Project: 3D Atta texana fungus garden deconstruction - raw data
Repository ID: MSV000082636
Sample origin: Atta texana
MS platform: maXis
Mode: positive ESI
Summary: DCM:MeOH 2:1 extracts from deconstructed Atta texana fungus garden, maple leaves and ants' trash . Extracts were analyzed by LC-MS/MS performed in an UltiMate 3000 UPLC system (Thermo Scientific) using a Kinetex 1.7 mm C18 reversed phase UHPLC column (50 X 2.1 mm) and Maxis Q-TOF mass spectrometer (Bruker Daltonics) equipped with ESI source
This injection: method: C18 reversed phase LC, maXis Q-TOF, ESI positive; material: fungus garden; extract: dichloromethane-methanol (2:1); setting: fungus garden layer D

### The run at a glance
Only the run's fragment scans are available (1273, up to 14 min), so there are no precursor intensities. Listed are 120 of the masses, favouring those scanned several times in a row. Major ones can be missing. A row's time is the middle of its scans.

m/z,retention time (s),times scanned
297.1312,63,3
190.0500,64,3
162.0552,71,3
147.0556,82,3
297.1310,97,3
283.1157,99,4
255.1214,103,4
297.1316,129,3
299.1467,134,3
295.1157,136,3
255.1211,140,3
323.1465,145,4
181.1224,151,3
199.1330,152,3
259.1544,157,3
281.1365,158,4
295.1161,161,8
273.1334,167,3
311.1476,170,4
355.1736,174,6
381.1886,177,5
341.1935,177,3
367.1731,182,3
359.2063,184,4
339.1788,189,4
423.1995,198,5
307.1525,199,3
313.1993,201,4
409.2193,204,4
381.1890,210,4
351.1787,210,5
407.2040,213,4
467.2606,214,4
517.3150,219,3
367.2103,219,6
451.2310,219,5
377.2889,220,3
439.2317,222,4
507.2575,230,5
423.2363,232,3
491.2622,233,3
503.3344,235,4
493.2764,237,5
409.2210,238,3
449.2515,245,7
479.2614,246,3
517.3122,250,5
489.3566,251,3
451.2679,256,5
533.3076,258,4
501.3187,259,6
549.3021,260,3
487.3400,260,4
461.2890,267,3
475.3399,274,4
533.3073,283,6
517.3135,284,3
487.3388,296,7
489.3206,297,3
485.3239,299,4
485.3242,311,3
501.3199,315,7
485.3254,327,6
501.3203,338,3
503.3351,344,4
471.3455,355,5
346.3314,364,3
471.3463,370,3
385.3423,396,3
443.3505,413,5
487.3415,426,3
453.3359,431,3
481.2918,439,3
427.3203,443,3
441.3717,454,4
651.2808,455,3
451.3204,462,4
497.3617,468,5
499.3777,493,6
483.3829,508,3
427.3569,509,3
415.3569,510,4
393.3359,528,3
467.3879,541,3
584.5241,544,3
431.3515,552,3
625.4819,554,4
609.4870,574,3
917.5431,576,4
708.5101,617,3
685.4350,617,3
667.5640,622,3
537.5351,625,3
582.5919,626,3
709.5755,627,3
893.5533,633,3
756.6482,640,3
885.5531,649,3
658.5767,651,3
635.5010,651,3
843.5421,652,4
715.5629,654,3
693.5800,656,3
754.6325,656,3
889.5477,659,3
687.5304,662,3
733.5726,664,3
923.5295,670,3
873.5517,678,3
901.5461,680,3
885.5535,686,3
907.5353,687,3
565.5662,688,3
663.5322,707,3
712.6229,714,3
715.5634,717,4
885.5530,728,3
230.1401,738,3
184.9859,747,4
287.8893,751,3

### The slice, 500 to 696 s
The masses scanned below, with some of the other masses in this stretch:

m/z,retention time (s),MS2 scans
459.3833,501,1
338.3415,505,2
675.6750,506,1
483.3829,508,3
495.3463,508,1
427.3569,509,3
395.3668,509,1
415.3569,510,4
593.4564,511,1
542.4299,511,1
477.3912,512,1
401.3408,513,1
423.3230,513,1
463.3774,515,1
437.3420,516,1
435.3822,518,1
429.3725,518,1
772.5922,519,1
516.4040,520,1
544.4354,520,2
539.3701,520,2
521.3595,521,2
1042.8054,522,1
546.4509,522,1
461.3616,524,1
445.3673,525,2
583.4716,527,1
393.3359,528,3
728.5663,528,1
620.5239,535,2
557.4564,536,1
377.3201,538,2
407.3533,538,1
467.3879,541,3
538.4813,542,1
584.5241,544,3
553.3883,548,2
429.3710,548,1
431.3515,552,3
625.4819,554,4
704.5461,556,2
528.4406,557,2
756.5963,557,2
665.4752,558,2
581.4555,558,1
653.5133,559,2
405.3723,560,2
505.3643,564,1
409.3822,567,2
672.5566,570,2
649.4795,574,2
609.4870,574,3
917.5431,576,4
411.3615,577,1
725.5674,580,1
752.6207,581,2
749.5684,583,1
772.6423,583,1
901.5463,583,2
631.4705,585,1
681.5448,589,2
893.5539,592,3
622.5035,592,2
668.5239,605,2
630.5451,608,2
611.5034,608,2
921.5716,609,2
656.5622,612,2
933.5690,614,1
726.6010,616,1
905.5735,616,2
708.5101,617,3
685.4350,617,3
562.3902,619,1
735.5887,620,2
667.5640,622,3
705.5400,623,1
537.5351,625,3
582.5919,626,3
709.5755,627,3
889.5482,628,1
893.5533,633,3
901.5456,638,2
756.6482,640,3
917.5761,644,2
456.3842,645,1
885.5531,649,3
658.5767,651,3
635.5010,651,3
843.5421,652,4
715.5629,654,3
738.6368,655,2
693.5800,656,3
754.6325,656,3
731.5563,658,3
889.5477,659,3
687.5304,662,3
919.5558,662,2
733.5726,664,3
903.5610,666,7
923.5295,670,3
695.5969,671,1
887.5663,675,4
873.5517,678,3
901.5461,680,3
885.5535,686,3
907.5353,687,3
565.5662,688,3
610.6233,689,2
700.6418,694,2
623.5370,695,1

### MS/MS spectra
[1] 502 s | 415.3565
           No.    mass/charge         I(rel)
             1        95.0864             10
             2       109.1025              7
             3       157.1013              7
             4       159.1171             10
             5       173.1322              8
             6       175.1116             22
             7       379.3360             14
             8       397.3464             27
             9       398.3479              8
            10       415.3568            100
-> Ion C28H47O2+, likely [M+H]+ of C28H46O2; structure open. Estimated probability 0.84. Class: Steroids and steroid derivatives.
Peak assignments: 95.0864: C7H11+ | 157.1013: C12H13+ | 159.1171: C12H15+ | 173.1322: C13H17+ | 175.1116: C12H15O+ | 379.3360: C28H43+ loss of 2 H2O | 397.3464: C28H45O+ loss of H2O | 415.3568: C28H47O2+ (precursor)
Structure candidates for C28H46O2 [M+H]+, most likely first: CC(C)C(C)CCC(C)C1CCC2C3C(C=O)=C4CC(O)CCC4(C)C3CCC12C 0.17 | 7-Ketocampesterol, CC(C)C(C)CCC(C)C1CCC2C3C(=O)C=C4CC(O)CCC4(C)C3CCC12C 0.12 | CCC(CCCC1CCC2C3C(=O)C=C4CC(O)CCC4(C)C3CCC12C)C(C)C 0.03 | other 0.68

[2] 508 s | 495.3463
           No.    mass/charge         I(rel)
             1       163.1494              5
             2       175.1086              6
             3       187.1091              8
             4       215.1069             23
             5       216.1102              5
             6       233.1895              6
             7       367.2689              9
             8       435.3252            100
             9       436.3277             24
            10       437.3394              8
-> Best ion formula, uncertain: C32H47O4+. Estimated probability 0.87.
Peak assignments: 215.1069: C14H15O2+ | 233.1895: C16H25O+ | 435.3252: C30H43O2+ loss of C2H4O2 | 437.3394: C30H45O2+ loss of C2H2O2

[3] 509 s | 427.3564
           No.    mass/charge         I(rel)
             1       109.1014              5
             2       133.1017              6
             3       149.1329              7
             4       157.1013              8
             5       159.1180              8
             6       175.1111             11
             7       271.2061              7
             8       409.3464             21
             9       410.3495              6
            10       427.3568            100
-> Ion C29H47O2+, likely [M+H]+ of C29H46O2; structure open. Estimated probability 0.79. Class: Steroids and steroid derivatives.
Peak assignments: 109.1014: C8H13+ | 149.1329: C11H17+ | 157.1013: C12H13+ | 175.1111: C12H15O+ | 271.2061: C19H27O+ loss of C10H20O | 409.3464: C29H45O+ loss of H2O | 427.3568: C29H47O2+ (precursor)

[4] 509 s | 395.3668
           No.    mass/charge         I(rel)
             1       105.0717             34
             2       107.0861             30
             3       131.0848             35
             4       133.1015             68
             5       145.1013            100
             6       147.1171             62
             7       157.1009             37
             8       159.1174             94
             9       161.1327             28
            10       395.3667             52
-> Best ion formula, uncertain: C29H47+. Estimated probability 0.88.
Peak assignments: 107.0861: C8H11+ | 131.0848: C10H11+ | 157.1009: C12H13+ | 159.1174: C12H15+ | 161.1327: C12H17+ | 395.3667: C29H47+ (precursor)
Structure candidates, most likely first: Ikshusterol, CCC(CCC(C)C1CCC2C3C(O)C=C4CC(O)CCC4(C)C3CCC12C)C(C)C as [M+H-2H2O]+ 0.19 | Stigmast-4-ene-3,6-diol, CCC(CCC(C)C1CCC2C3CC(O)C4=CC(O)CCC4(C)C3CCC12C)C(C)C as [M+H-2H2O]+ 0.04 | CCC(CCC(C)C1CCC2C3C=CC4=CC=CCC4(C)C3CCC12C)C(C)C as [M+H]+ 0.04 | other 0.73

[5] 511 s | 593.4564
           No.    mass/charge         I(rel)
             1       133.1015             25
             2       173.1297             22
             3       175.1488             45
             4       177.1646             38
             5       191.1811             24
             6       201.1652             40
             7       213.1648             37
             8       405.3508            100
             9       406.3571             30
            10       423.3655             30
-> Best ion formula, uncertain: C39H61O4+.

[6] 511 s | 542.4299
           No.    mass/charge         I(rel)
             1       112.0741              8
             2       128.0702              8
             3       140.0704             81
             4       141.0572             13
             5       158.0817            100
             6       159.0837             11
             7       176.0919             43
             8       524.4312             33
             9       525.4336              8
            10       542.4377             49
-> Low-mass fragments fit 158.0817 C7H12NO3+, 140.0704 C7H10NO2+. No confident formula. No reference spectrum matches.

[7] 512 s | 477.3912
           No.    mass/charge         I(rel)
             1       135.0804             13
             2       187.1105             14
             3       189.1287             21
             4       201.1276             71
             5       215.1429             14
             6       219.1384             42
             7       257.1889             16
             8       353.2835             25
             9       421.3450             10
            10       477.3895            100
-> Low-mass fragments fit 135.0804 C9H11O+. Tentative formulas, best first: C30H53O4+ 0.19. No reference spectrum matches.

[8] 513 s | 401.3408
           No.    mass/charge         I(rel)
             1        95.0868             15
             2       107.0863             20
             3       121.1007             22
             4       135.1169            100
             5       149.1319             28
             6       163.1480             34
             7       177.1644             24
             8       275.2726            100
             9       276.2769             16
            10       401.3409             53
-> Ion formula C27H45O2+; adduct and structure open. Estimated probability 0.99.
Peak assignments: 107.0863: C8H11+ | 149.1319: C11H17+ | 163.1480: C12H19+ | 177.1644: C13H21+ | 275.2726: C20H35+ loss of C7H10O2 | 401.3409: C27H45O2+ (precursor)

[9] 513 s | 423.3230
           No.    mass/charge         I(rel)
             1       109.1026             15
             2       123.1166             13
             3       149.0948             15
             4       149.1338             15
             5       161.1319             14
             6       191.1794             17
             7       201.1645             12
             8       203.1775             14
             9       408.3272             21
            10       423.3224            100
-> Ion formula C27H44NaO2+; adduct and structure open. This ion alone may not settle the call.

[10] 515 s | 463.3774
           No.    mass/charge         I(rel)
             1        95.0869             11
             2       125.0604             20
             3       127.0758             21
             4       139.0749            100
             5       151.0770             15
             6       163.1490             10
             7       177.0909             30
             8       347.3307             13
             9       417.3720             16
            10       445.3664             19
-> Ion formula C29H51O4+; adduct and structure open. Estimated probability 0.98.
Peak assignments: 125.0604: C7H9O2+ | 127.0758: C7H11O2+ | 139.0749: C8H11O2+ | 177.0909: C11H13O2+ | 347.3307: C24H43O+ loss of C5H8O3 | 417.3720: C28H49O2+ loss of CH2O2 | 445.3664: C29H49O3+ loss of H2O
Structure candidates for C29H50O4 [M+H]+, most likely first: Alpha-Tocospiro A, CC(=O)C1(O)C(C)=C(C)C(=O)C12CCC(C)(CCCC(C)CCCC(C)CCCC(C)C)O2 0.20 | (3beta,22R,23R,24S)-3,22,23-Trihydroxystigmastan-6-one, CCC(C(C)C)C(O)C(O)C(C)C1CCC2C3CC(=O)C4CC(O)CCC4(C)C3CCC12C 0.10 | other 0.70

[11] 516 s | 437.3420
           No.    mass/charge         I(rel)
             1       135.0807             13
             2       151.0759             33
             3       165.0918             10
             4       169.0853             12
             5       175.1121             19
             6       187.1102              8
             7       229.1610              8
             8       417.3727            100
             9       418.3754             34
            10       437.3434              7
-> Best ion formula, uncertain: C30H45O2+. A better scan would help confirm this. Much of the strong signal is not assigned to this ion.

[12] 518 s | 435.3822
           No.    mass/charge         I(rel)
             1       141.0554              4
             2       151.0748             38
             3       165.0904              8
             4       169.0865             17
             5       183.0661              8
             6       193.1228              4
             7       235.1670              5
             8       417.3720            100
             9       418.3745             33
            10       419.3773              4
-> Best ion formula, uncertain: C28H51O3+. Estimated probability 0.75.
Peak assignments: 151.0748: C9H11O2+ | 165.0904: C10H13O2+ | 169.0865: C9H13O3+ | 417.3720: C28H49O2+ loss of H2O

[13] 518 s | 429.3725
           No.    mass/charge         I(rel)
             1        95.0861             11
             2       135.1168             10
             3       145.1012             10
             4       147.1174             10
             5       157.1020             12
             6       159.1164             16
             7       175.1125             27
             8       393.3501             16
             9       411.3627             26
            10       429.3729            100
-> Ion C29H49O2+, likely [M+H]+ of C29H48O2; structure open. Estimated probability 0.84. Class: Steroids and steroid derivatives.
Peak assignments: 95.0861: C7H11+ | 157.1020: C12H13+ | 159.1164: C12H15+ | 175.1125: C12H15O+ | 393.3501: C29H45+ loss of 2 H2O | 411.3627: C29H47O+ loss of H2O | 429.3729: C29H49O2+ (precursor)
Structure candidates for C29H48O2 [M+H]+, most likely first: CCC(CCC(C)C1CCC2C3C(=O)C=C4CC(O)CCC4(C)C3CCC12C)C(C)C 0.15 | other 0.85

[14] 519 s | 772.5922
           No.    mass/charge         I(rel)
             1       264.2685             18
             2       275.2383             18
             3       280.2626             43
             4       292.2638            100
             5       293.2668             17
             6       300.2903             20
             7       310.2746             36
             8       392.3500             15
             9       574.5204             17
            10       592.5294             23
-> Likely the lipid HexCer 37:2;O4 (C43H81NO10, [M+H]+). Estimated probability 0.82.
Peak assignments: 264.2685: C18H34N+ | 280.2626: C18H34NO+ | 292.2638: C19H34NO+ | 300.2903: C18H38NO2+ | 310.2746: C19H36NO2+ | 392.3500: C25H46NO2+ | 574.5204: C37H68NO3+ loss of C6H14O7 | 592.5294: C37H70NO4+ loss of C6H12O6

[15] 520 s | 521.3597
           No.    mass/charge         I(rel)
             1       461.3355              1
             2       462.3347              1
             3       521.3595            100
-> Best ion formula, uncertain: C32H50NaO4+. A better scan would help confirm this.

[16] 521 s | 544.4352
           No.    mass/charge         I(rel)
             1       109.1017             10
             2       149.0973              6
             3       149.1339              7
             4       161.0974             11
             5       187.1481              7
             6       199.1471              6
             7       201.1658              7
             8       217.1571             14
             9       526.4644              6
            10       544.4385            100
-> Best ion formula, uncertain: C34H58NO4+.

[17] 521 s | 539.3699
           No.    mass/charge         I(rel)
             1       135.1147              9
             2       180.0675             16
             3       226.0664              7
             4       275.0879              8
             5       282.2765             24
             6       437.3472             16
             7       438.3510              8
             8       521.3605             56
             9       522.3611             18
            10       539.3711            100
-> Best ion formula, uncertain: C32H52NaO5+.

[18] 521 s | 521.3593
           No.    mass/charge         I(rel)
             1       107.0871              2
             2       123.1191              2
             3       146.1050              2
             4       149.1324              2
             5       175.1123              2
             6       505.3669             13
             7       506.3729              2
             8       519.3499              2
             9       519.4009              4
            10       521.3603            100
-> Ion formula C32H50NaO4+; adduct and structure open. A better scan would help confirm this.

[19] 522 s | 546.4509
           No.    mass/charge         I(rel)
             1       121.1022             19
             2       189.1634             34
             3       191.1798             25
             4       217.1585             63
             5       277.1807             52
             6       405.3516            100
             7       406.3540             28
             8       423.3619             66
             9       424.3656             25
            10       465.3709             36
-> Ion C34H60NO4+, likely [M+NH4]+ of C34H56O4; structure open. Estimated probability 0.88.
Peak assignments: 189.1634: C14H21+ | 191.1798: C14H23+ | 217.1585: C15H21O+ | 277.1807: C17H25O3+ | 465.3709: C32H49O2+

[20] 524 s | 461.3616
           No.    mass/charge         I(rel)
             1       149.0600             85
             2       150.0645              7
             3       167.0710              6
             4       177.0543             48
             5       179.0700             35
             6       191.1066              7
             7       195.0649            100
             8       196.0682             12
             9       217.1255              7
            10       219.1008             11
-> Ion formula C29H49O4+; adduct and structure open. Estimated probability 0.98. Class: Prenol lipids.
Peak assignments: 149.0600: C9H9O2+ | 167.0710: C9H11O3+ | 177.0543: C10H9O3+ | 179.0700: C10H11O3+ | 191.1066: C12H15O2+ | 195.0649: C10H11O4+ | 219.1008: C13H15O3+

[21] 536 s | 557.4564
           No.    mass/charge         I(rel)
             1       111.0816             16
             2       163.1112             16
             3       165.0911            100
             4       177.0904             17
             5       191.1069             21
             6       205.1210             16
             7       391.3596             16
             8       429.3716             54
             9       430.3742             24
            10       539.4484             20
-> Ion formula C36H61O4+; adduct and structure open. Estimated probability 0.99.
Peak assignments: 163.1112: C11H15O+ | 165.0911: C10H13O2+ | 177.0904: C11H13O2+ | 191.1069: C12H15O2+ | 205.1210: C13H17O2+ | 429.3716: C29H49O2+ loss of C7H12O2

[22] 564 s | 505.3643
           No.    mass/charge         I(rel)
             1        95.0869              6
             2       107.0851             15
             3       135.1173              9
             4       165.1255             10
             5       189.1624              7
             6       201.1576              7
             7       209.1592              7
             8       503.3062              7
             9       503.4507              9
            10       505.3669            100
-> Ion formula C32H50NaO3+; adduct and structure open. This ion alone may not settle the call.

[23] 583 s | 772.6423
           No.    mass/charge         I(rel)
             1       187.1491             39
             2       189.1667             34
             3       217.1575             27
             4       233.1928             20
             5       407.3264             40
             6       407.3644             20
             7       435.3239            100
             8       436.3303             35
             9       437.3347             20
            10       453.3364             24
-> Best ion formula, uncertain: C48H86NO6+. Much of the strong signal is not assigned to this ion.

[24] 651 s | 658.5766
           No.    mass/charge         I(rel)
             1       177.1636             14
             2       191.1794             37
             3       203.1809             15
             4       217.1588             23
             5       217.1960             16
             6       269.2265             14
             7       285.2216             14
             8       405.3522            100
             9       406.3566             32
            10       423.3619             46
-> Ion formula C42H76NO4+; adduct and structure open. Much of the strong signal is not assigned to this ion.

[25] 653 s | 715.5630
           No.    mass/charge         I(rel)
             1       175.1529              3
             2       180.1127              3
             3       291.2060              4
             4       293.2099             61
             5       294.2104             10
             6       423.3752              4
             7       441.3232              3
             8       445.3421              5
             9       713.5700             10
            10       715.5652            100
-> Best ion formula, uncertain: C46H76NaO4+. A better scan would help confirm this. Estimated probability 0.72.
Peak assignments: 445.3421: C30H46NaO+ | 715.5652: C46H76NaO4+ (precursor)

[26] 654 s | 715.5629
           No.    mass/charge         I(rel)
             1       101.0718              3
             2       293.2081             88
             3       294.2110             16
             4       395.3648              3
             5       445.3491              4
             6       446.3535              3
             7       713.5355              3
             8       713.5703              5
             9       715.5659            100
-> Best ion formula, uncertain: C46H76NaO4+. A better scan would help confirm this. Estimated probability 0.72.
Peak assignments: 293.2081: C16H30NaO3+ | 715.5659: C46H76NaO4+ (precursor)

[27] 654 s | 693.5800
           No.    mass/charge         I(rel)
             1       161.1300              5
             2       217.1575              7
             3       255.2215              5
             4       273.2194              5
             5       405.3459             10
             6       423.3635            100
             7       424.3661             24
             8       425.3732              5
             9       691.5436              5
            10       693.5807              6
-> Best ion formula, uncertain: C46H77O4+. This ion alone may not settle the call. Estimated probability 0.68.
Peak assignments: 217.1575: C15H21O+ | 423.3635: C30H47O+ | 693.5807: C46H77O4+ (precursor)

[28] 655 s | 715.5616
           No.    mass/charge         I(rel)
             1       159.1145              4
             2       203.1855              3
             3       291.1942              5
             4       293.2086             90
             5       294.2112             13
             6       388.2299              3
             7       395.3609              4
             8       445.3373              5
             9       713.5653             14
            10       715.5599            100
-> Best ion formula, uncertain: C46H76NaO4+. A better scan would help confirm this. Estimated probability 0.72.
Peak assignments: 293.2086: C16H30NaO3+ | 715.5599: C46H76NaO4+ (precursor)

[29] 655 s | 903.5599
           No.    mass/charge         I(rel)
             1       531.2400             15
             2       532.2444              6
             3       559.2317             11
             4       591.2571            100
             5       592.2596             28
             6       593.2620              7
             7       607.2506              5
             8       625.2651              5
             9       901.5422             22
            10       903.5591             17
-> Ion C55H75N4O7+, likely [M+H]+ of C55H74N4O7; structure open. A better scan would help confirm this. Estimated probability 0.77.
Peak assignments: 559.2317: C34H31N4O4+ | 591.2571: C35H35N4O5+ | 625.2651: C35H37N4O7+ | 903.5591: C55H75N4O7+ (precursor)

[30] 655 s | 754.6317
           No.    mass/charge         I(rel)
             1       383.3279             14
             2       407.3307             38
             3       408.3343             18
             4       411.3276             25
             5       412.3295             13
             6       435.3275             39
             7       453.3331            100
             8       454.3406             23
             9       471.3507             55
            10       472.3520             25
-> Best ion formula, uncertain: C48H84NO5+. A better scan would help confirm this.

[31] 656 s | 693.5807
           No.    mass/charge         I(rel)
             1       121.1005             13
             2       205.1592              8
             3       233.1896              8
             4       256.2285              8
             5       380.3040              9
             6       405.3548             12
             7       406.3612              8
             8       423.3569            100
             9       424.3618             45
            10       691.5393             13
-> Best ion formula, uncertain: C46H77O4+. This ion alone may not settle the call. Much of the strong signal is not assigned to this ion.

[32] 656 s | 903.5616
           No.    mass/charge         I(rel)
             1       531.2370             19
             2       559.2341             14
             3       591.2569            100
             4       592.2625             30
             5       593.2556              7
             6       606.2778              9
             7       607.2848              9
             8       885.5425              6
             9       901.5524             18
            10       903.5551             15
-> Ion C55H75N4O7+, likely [M+H]+ of C55H74N4O7; structure open. A better scan would help confirm this. Estimated probability 0.77.
Peak assignments: 559.2341: C34H31N4O4+ | 591.2569: C35H35N4O5+ | 593.2556: C37H37O7+

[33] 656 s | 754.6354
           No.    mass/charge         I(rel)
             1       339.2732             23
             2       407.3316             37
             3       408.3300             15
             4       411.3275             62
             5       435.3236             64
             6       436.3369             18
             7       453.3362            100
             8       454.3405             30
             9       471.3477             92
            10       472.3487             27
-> Ion C48H84NO5+, likely [M+NH4]+ of C48H80O5; structure open. Estimated probability 0.80.
Peak assignments: 407.3316: C29H43O+ | 411.3275: C28H43O2+ | 453.3362: C30H45O3+ | 471.3477: C30H47O4+
Structure candidates for C48H80O5 [M+NH4]+, most likely first: CCCCCCCCCCCCCCCCCC(=O)OC1CCC2(C)C(CCC3(C)C2C(=O)C=C2C4CC(C)(C(=O)O)CCC4(C)CCC23C)C1(C)C 0.23 | other 0.77

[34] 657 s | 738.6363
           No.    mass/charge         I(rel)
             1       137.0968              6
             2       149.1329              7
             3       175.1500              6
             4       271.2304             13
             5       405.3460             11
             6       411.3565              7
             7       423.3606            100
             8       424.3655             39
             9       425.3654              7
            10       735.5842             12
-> Low-mass fragments fit 149.1329 C11H17+, 137.0968 C9H13O+. No confident formula. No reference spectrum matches.

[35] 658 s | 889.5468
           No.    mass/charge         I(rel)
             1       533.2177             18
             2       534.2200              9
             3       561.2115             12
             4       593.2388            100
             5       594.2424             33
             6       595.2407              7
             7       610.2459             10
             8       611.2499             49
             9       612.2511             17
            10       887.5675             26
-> Best ion formula, uncertain: C54H73N4O7+. This spectrum alone may not be enough to confirm it. Estimated probability 0.56.
Peak assignments: 533.2177: C32H29N4O4+ | 561.2115: C33H29N4O5+ | 593.2388: C34H33N4O6+ | 611.2499: C34H35N4O7+

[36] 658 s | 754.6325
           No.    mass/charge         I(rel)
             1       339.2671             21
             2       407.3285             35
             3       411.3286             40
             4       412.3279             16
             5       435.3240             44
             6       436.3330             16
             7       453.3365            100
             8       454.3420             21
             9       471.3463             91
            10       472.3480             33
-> Ion C48H84NO5+, likely [M+NH4]+ of C48H80O5; structure open. Estimated probability 0.80.
Peak assignments: 339.2671: C24H35O+ | 407.3285: C29H43O+ | 436.3330: C30H44O2+• | 453.3365: C30H45O3+ | 471.3463: C30H47O4+
Structure candidates for C48H80O5 [M+NH4]+, most likely first: CCCCCCCCCCCCCCCCCC(=O)OC1CCC2(C)C(CCC3(C)C2C(=O)C=C2C4CC(C)(C(=O)O)CCC4(C)CCC23C)C1(C)C 0.23 | other 0.77

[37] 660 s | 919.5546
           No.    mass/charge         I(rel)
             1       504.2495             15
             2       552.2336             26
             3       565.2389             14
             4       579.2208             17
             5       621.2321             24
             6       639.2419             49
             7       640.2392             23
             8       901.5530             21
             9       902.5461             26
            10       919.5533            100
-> Ion C55H75N4O8+, likely [M+H]+ of C55H74N4O8; structure open. A better scan would help confirm this. Estimated probability 0.72.
Peak assignments: 504.2495: C29H34N3O5+ | 552.2336: C29H34N3O8+ | 565.2389: C30H35N3O8+• | 579.2208: C33H31N4O6+ | 621.2321: C35H33N4O7+ | 639.2419: C35H35N4O8+ | 919.5533: C55H75N4O8+ (precursor)
Structure candidates for C55H74N4O8 [M+H]+, most likely first: C=CC1=C(C)C2=NC1=CC1=NC(=C(CC)C1=CO)C=C1N=C(C(C(=O)O)=C1C)C(C(O)(O)C(C)=O)=C1NC(=C2)C(C)C1CCC(=O)OCC=C(C)CCCC(C)CCCC(C)CCCC(C)C 0.22 | CCc1c(C=O)c2cc3[nH]c(cc4nc(c5c6nc(cc1[nH]2)C(C)=C6C(=O)C5C(=O)OC)C(CCC(=O)OCC=C(C)CCCC(C)CCCC(C)CCCC(C)C)C4C)c(C)c3C(O)CO (in silico) 0.03 | other 0.75

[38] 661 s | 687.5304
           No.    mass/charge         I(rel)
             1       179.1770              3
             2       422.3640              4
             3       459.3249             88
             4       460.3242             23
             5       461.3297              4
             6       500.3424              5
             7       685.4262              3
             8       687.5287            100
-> Ion C44H72NaO4+, likely [M+Na]+ of C44H72O4; structure open. This ion alone may not settle the call. Estimated probability 0.70.
Peak assignments: 459.3249: C30H44NaO2+ | 687.5287: C44H72NaO4+ (precursor)

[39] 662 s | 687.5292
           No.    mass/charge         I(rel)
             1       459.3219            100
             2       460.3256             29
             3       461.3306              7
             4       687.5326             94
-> Best ion formula, uncertain: C44H72NaO4+. This ion alone may not settle the call. Estimated probability 0.88.
Peak assignments: 459.3219: C30H44NaO2+ | 687.5326: C44H72NaO4+ (precursor)

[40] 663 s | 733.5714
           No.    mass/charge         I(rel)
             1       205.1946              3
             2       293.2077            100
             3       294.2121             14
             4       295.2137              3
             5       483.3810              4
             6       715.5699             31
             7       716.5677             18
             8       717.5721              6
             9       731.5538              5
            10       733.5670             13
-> Best ion formula, uncertain: C46H78NaO5+. Estimated probability 0.68.
Peak assignments: 293.2077: C16H30NaO3+ | 716.5677: C46H77NaO4+• | 733.5670: C46H78NaO5+ (precursor)

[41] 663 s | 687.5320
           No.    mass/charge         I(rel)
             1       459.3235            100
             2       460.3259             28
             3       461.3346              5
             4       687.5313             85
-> Ion C44H72NaO4+, likely [M+Na]+ of C44H72O4; structure open. This ion alone may not settle the call. Estimated probability 0.73.
Peak assignments: 459.3235: C30H44NaO2+ | 687.5313: C44H72NaO4+ (precursor)

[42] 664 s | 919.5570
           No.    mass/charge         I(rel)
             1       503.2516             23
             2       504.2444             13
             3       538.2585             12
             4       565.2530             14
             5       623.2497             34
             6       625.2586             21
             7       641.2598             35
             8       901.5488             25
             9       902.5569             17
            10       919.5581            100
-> Best ion formula, uncertain: C55H75N4O8+. Estimated probability 0.54. Class: Tetrapyrroles and derivatives.
Peak assignments: 538.2585: C34H36NO5+ | 565.2530: C31H37N2O8+ | 623.2497: C35H35N4O7+ | 641.2598: C35H37N4O8+ | 901.5488: C55H73N4O7+ loss of H2O | 902.5569: C55H74N4O7+•
Structure candidates for C55H74N4O8 [M+H]+, most likely first: C=CC1=C(C)C2=NC1=CC1=NC(=C(CC)C1=CO)C=C1N=C(C(C(=O)O)=C1C)C(C(O)(O)C(C)=O)=C1NC(=C2)C(C)C1CCC(=O)OCC=C(C)CCCC(C)CCCC(C)CCCC(C)C 0.16 | CCc1c(C=O)c2cc3[nH]c(cc4nc(c5c6nc(cc1[nH]2)C(C)=C6C(=O)C5C(=O)OC)C(CCC(=O)OCC=C(C)CCCC(C)CCCC(C)CCCC(C)C)C4C)c(C)c3C(O)CO (in silico) 0.03 | other 0.81

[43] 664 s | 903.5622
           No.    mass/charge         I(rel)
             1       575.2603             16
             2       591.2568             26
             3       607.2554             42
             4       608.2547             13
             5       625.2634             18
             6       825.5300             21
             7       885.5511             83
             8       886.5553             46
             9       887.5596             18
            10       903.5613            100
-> Ion C55H75N4O7+, likely [M+H]+ of C55H74N4O7; structure open. Estimated probability 0.83. Class: Tetrapyrroles and derivatives.
Peak assignments: 575.2603: C32H37N3O7+• | 591.2568: C35H35N4O5+ | 607.2554: C35H35N4O6+ | 625.2634: C35H37N4O7+ | 825.5300: C53H69N4O4+ loss of C2H6O3 | 885.5511: C55H73N4O6+ loss of H2O | 886.5553: C55H74N4O6+• | 903.5613: C55H75N4O7+ (precursor)
Structure candidates for C55H74N4O7 [M+H]+, most likely first: C=Cc1c(C)c2cc3nc(c4c5nc(cc6[nH]c(cc1[nH]2)c(C)c6CC)C(C)=C5C(=O)OC4(O)C(=O)OC)C(CCC(=O)OCC=C(C)CCCC(C)CCCC(C)CCCC(C)C)C3C 0.18 | C=Cc1c(C)c2cc3nc(c4c5[nH]c(cc6nc(cc1[nH]2)C(CO)=C6CC)c(C)c5C(=O)C4(O)C(=O)OC)C(CCC(=O)OCC=C(C)CCCC(C)CCCC(C)CCCC(C)C)C3C (in silico) 0.03 | other 0.79

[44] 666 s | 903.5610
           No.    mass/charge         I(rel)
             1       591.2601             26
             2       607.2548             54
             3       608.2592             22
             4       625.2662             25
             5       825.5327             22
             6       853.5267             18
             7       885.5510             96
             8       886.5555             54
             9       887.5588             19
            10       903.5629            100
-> Ion C55H75N4O7+, likely [M+H]+ of C55H74N4O7; structure open. Estimated probability 0.83. Class: Tetrapyrroles and derivatives.
Peak assignments: 591.2601: C35H35N4O5+ | 607.2548: C35H35N4O6+ | 625.2662: C35H37N4O7+ | 825.5327: C53H69N4O4+ loss of C2H6O3 | 853.5267: C54H69N4O5+ | 885.5510: C55H73N4O6+ loss of H2O | 886.5555: C55H74N4O6+• | 903.5629: C55H75N4O7+ (precursor)
Structure candidates for C55H74N4O7 [M+H]+, most likely first: C=Cc1c(C)c2cc3nc(c4c5nc(cc6[nH]c(cc1[nH]2)c(C)c6CC)C(C)=C5C(=O)OC4(O)C(=O)OC)C(CCC(=O)OCC=C(C)CCCC(C)CCCC(C)CCCC(C)C)C3C 0.18 | C=Cc1c(C)c2cc3nc(c4c5[nH]c(cc6nc(cc1[nH]2)C(CO)=C6CC)c(C)c5C(=O)C4(O)C(=O)OC)C(CCC(=O)OCC=C(C)CCCC(C)CCCC(C)CCCC(C)C)C3C (in silico) 0.03 | other 0.79

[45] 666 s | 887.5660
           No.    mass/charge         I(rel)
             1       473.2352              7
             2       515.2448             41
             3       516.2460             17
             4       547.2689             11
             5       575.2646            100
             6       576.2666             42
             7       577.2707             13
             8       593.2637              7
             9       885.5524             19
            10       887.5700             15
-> Best ion formula, uncertain: C55H75N4O6+. Estimated probability 0.79. Class: Tetrapyrroles and derivatives. A better scan would help confirm this.
Peak assignments: 547.2689: C34H35N4O3+ | 575.2646: C35H35N4O4+ | 593.2637: C36H37N2O6+ | 887.5700: C55H75N4O6+ (precursor)

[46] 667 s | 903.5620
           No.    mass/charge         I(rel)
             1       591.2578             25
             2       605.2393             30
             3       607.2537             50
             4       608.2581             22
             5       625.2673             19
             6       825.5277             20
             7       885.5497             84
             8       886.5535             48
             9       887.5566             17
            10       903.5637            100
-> Ion C55H75N4O7+, likely [M+H]+ of C55H74N4O7; structure open. Estimated probability 0.82. Class: Tetrapyrroles and derivatives.
Peak assignments: 591.2578: C35H35N4O5+ | 605.2393: C35H33N4O6+ | 607.2537: C35H35N4O6+ | 625.2673: C35H37N4O7+ | 885.5497: C55H73N4O6+ loss of H2O | 903.5637: C55H75N4O7+ (precursor)
Structure candidates for C55H74N4O7 [M+H]+, most likely first: C=Cc1c(C)c2cc3nc(c4c5nc(cc6[nH]c(cc1[nH]2)c(C)c6CC)C(C)=C5C(=O)OC4(O)C(=O)OC)C(CCC(=O)OCC=C(C)CCCC(C)CCCC(C)CCCC(C)C)C3C 0.18 | C=Cc1c(C)c2cc3nc(c4c5[nH]c(cc6nc(cc1[nH]2)C(CO)=C6CC)c(C)c5C(=O)C4(O)C(=O)OC)C(CCC(=O)OCC=C(C)CCCC(C)CCCC(C)CCCC(C)C)C3C (in silico) 0.03 | other 0.79

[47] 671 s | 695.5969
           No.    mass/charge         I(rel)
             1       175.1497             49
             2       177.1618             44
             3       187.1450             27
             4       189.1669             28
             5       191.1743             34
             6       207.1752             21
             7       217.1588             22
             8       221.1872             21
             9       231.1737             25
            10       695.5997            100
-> Best ion formula, uncertain: C46H79O4+.

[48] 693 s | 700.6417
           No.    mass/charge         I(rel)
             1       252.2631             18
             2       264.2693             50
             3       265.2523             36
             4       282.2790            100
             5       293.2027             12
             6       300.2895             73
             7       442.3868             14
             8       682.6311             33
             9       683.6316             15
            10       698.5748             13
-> Ion C42H86NO6+, likely [M+H]+ of C42H85NO6; structure open. Estimated probability 0.78.
Peak assignments: 264.2693: C18H34N+ | 265.2523: C18H33O+ | 282.2790: C18H36NO+ | 300.2895: C18H38NO2+ | 442.3868: C26H52NO4+ | 682.6311: C42H84NO5+ loss of H2O

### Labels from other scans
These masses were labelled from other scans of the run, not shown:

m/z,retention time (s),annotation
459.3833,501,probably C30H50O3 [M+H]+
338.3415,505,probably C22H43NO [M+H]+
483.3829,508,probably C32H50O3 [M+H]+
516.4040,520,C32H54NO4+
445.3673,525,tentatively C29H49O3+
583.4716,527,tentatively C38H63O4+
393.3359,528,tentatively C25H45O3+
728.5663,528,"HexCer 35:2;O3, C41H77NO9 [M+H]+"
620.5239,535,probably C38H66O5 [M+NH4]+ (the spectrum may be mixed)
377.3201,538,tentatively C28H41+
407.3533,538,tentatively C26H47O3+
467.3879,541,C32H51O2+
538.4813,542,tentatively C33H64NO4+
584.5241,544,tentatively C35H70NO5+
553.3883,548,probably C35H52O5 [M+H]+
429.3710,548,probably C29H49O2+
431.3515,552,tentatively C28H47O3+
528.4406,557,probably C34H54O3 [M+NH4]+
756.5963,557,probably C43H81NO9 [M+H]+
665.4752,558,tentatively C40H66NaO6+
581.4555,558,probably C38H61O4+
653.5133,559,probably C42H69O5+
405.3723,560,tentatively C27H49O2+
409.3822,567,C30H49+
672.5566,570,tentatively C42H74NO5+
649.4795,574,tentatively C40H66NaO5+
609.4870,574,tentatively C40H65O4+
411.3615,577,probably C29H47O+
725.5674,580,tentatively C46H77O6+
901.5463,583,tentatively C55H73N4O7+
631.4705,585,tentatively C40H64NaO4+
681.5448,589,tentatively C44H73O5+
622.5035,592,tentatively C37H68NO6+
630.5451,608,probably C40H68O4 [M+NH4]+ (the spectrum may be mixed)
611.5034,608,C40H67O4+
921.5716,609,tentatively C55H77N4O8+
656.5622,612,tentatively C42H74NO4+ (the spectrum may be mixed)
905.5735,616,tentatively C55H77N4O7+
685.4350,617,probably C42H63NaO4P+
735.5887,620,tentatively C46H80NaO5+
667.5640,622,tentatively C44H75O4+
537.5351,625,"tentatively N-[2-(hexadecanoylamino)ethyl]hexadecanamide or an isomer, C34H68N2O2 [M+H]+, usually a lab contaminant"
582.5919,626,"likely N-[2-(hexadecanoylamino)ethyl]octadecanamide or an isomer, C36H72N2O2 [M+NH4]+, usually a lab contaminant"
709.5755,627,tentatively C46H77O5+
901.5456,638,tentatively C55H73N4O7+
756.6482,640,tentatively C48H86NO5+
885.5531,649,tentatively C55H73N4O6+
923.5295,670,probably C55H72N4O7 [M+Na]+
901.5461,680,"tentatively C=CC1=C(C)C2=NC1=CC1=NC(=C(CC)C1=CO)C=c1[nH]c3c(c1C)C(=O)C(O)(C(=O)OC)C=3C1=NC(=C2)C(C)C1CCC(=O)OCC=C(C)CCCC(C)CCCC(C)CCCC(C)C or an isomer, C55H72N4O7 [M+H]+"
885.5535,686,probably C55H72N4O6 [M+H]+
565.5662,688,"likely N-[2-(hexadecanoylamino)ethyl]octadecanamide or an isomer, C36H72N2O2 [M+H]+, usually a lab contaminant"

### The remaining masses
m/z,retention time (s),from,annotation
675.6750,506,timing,probably [2M+H]+ of the molecule that gives 338.3415 (C22H43NO)
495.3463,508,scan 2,tentatively C32H47O4+
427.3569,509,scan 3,probably C29H46O2 [M+H]+
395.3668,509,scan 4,tentatively C29H47+
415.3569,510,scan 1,probably C28H46O2 [M+H]+
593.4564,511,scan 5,tentatively C39H61O4+
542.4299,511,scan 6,unassigned
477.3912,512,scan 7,unassigned
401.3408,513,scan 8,C27H45O2+
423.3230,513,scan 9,probably C27H44NaO2+
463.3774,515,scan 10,C29H51O4+
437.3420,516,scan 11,tentatively C30H45O2+ (the spectrum may be mixed)
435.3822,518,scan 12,tentatively C28H51O3+
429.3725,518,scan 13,probably C29H48O2 [M+H]+
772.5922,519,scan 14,"likely HexCer 37:2;O4, C43H81NO10 [M+H]+"
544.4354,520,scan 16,tentatively C34H58NO4+
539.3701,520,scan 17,tentatively C32H52NaO5+
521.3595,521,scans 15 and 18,tentatively C32H50NaO4+
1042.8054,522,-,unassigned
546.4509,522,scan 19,probably C34H56O4 [M+NH4]+
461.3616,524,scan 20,C29H49O4+
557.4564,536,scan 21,C36H61O4+
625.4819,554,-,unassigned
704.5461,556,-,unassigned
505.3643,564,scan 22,probably C32H50NaO3+
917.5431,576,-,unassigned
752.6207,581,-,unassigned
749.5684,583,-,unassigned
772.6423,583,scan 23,tentatively C48H86NO6+ (the spectrum may be mixed)
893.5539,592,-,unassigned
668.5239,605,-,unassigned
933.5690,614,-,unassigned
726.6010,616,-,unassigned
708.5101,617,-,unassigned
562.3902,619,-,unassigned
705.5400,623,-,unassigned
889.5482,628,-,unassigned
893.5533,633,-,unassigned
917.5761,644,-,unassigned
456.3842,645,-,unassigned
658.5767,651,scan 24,probably C42H76NO4+ (the spectrum may be mixed)
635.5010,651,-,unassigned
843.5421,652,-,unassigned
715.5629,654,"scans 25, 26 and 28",tentatively C46H76NaO4+
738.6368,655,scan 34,unassigned
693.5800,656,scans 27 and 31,tentatively C46H77O4+
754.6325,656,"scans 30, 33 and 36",probably C48H80O5 [M+NH4]+
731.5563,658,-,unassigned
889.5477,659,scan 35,tentatively C54H73N4O7+
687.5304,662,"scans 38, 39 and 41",probably C44H72O4 [M+Na]+
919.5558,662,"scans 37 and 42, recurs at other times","probably C55H74N4O8 [M+H]+ (perhaps background, or a peak's tail)"
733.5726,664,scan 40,tentatively C46H78NaO5+
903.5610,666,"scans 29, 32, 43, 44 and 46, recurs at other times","probably C55H74N4O7 [M+H]+ (perhaps background, or a peak's tail)"
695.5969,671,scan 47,tentatively C46H79O4+
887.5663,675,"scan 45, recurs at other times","tentatively C55H75N4O6+ (perhaps background, or a peak's tail)"
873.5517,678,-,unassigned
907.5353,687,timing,probably [M+Na]+ of the molecule that gives 885.5535 (C55H72N4O6)
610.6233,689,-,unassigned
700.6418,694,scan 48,probably C42H85NO6 [M+H]+
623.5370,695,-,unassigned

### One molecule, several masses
- At 505 s, 2 masses probably come from one molecule, C22H43NO: 338.3415 [M+H]+ and 675.6750 [2M+H]+.
- At 686 s, 2 masses probably come from one molecule, C55H72N4O6: 885.5535 [M+H]+ and 907.5353 [M+Na]+.